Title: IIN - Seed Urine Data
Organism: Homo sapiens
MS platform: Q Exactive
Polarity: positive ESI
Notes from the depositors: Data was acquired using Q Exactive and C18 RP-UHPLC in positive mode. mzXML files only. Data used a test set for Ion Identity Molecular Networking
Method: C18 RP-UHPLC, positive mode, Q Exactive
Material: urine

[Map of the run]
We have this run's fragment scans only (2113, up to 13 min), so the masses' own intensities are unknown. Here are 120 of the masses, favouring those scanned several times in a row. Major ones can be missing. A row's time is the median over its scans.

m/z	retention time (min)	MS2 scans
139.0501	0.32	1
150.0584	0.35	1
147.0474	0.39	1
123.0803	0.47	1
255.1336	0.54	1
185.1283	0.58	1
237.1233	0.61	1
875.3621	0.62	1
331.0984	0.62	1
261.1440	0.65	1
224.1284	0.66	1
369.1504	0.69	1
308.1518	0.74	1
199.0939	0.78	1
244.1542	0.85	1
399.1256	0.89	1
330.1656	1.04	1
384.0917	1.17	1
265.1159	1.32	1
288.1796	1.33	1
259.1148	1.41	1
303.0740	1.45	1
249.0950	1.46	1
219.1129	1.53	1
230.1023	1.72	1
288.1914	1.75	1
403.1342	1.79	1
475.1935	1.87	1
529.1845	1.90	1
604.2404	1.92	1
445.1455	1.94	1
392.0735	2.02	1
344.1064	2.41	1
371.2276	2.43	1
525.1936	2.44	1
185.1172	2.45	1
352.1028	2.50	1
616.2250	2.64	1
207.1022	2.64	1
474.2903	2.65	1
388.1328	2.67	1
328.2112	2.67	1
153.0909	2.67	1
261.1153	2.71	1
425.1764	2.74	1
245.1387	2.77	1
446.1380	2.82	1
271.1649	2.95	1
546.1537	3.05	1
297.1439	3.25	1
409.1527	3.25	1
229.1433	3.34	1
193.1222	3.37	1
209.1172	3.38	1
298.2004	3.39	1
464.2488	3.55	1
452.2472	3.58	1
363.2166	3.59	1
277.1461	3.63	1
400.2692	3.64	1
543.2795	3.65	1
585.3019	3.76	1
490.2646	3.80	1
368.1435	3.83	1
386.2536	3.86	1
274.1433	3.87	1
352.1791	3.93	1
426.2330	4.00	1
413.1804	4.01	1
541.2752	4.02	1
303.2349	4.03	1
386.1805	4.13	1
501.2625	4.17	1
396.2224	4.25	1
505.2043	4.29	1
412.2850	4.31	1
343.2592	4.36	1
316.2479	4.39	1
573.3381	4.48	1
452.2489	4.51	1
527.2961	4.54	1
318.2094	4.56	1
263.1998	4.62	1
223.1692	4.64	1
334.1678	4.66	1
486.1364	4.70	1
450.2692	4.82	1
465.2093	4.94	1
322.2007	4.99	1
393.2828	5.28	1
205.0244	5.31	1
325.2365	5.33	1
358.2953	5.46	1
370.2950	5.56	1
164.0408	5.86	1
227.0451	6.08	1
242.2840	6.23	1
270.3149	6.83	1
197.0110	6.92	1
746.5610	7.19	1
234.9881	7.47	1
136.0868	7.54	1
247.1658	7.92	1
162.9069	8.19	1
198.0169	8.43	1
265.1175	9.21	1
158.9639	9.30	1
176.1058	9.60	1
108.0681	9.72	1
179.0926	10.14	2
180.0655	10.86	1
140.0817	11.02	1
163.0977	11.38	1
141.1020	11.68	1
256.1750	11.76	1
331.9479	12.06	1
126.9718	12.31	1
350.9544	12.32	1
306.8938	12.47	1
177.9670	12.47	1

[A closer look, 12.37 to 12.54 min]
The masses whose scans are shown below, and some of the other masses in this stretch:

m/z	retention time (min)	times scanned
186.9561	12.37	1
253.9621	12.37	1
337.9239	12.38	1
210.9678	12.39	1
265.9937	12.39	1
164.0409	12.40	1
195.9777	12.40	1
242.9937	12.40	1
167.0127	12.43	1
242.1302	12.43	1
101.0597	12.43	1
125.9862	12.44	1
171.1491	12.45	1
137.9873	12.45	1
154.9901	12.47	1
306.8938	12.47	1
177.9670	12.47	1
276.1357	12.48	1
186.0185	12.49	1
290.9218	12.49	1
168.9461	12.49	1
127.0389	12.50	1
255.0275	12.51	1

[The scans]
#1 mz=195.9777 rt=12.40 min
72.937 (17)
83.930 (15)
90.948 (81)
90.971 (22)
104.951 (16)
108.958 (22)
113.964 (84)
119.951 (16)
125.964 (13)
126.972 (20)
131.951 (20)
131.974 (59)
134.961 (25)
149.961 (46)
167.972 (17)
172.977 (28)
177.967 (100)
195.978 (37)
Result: Reads as inorganic or metal-containing ion. (p = 0.80)

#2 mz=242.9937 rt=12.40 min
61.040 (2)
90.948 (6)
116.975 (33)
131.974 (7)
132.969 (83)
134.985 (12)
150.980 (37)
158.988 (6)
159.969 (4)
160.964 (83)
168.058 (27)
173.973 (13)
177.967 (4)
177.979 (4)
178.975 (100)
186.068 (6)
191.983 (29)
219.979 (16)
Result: Reads as inorganic or metal-containing ion. (p = 0.80)

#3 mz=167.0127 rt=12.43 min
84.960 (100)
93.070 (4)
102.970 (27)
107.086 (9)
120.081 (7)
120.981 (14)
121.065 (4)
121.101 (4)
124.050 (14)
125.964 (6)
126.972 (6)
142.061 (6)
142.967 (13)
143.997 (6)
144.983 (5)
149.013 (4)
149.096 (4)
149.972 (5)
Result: Reads as inorganic or metal-containing ion. A better scan would help confirm this. (p = 0.78)

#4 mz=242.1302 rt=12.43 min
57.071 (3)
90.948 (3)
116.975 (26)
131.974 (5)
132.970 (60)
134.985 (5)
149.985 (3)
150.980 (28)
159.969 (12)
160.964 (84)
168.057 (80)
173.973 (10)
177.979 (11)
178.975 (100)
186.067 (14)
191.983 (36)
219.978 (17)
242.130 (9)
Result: Best ion formula, uncertain: C13H21ClNO+. Much of the strong signal is not assigned to this ion.

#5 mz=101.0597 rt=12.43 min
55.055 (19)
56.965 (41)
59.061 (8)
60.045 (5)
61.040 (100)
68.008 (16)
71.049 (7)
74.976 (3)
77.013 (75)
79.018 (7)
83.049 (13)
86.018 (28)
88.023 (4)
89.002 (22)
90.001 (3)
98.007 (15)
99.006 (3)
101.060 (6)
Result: Likely formula C5H8O2 ([M+H]+, ion C5H9O2+). Much of the strong signal is not assigned to this ion.

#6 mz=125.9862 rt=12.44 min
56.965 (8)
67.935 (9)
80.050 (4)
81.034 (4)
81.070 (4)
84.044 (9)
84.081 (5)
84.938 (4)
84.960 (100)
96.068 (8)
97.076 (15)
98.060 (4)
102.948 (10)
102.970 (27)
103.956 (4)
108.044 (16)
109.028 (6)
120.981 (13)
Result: Reads as calcium adduct ion (CaC3H4NO2+). (p = 0.65)

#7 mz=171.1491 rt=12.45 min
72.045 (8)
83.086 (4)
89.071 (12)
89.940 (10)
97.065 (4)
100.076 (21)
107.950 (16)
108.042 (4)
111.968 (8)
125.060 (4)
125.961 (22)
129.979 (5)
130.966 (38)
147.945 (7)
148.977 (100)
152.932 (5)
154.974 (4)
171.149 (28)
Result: Best ion formula, uncertain: C9H19N2O+. Much of the strong signal is not assigned to this ion.

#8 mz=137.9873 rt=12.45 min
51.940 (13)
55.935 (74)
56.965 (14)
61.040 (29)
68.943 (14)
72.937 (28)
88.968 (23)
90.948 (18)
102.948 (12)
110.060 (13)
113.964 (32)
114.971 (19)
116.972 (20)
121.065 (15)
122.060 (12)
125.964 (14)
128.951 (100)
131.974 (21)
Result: Reads as inorganic or metal-containing ion. (p = 0.80)

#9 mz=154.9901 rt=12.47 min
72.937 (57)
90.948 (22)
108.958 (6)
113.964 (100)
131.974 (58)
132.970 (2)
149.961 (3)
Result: Reads as inorganic or metal-containing ion. (p = 0.80)

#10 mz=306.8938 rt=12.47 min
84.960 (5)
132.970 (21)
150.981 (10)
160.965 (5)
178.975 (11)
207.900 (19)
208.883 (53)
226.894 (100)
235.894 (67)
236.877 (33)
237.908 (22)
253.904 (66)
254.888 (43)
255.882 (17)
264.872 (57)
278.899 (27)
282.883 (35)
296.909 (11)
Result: Reads as inorganic or metal-containing ion. (p = 0.80)

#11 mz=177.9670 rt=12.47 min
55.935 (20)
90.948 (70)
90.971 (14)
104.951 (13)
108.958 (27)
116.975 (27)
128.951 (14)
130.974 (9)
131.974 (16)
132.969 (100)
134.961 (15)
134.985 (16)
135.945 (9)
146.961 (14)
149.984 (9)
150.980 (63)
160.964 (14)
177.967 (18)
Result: Reads as inorganic or metal-containing ion. (p = 0.80)

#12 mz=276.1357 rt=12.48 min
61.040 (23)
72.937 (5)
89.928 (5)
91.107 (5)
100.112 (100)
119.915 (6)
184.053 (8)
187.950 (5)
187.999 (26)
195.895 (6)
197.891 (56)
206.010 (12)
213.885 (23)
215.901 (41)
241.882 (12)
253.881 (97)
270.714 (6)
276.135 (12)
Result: Best ion formula, uncertain: C17H19NNaO+. This ion alone may not settle the call. Much of the strong signal is not assigned to this ion.

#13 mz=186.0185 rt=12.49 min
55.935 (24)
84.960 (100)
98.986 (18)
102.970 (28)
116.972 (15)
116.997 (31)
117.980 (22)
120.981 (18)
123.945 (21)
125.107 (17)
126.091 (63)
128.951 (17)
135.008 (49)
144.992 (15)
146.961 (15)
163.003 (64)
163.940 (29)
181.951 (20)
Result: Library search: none. Formula: undetermined.

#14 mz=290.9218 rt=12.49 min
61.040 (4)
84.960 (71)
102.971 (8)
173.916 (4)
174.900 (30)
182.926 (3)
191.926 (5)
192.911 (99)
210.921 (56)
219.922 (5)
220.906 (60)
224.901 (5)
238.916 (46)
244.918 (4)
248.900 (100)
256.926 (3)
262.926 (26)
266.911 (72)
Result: Reads as inorganic or metal-containing ion. (p = 0.80)

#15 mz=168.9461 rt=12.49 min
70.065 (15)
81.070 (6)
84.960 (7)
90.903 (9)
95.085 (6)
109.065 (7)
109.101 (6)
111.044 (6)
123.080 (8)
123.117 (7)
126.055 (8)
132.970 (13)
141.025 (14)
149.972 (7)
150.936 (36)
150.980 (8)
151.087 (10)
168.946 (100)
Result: Reads as metal adduct ion. (p = 0.60)

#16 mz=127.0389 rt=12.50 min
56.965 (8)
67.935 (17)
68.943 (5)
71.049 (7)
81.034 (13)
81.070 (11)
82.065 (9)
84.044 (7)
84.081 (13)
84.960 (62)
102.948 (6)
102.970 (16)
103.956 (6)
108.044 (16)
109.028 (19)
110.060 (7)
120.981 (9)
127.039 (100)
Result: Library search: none. Formula: undetermined. Neutral losses: H2O to 109.028, CH2O2 to 81.034. Fragments with one fitting formula: 109.028 C6H5O2+, 81.034 C5H5O+, 71.049 C4H7O+.

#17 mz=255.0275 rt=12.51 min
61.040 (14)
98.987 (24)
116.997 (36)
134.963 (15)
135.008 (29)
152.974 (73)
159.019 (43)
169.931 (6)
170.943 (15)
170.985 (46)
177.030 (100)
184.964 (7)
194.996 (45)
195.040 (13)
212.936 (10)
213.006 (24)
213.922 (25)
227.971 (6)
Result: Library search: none. Ranked ion formulas (unconfirmed): C9H8ClN4O3+, score 0.14.

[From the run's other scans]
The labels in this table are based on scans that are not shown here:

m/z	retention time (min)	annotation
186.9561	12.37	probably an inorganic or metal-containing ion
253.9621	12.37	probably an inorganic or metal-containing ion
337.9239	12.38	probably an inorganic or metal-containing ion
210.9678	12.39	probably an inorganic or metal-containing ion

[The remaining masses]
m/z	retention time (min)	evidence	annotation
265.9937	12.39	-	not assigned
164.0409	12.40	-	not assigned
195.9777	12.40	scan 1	probably an inorganic or metal-containing ion
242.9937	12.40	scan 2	probably an inorganic or metal-containing ion
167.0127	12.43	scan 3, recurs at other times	probably an inorganic or metal-containing ion (perhaps background, or a peak's tail)
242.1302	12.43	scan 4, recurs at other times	tentatively C13H21ClNO+ (the spectrum may be mixed) (perhaps background, or a peak's tail)
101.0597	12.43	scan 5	probably C5H8O2 [M+H]+ (the spectrum may be mixed)
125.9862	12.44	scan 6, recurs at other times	probably a calcium adduct ion (perhaps background, or a peak's tail)
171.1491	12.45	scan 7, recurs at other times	tentatively C9H19N2O+ (the spectrum may be mixed) (perhaps background, or a peak's tail)
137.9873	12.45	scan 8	probably an inorganic or metal-containing ion
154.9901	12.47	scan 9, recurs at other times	probably an inorganic or metal-containing ion (perhaps background, or a peak's tail)
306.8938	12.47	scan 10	probably an inorganic or metal-containing ion
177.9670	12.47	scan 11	probably an inorganic or metal-containing ion
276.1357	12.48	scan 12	tentatively C17H19NNaO+ (the spectrum may be mixed)
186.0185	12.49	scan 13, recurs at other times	not assigned (perhaps background, or a peak's tail)
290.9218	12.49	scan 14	probably an inorganic or metal-containing ion
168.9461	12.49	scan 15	probably a metal adduct ion
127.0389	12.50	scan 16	not assigned
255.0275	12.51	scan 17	not assigned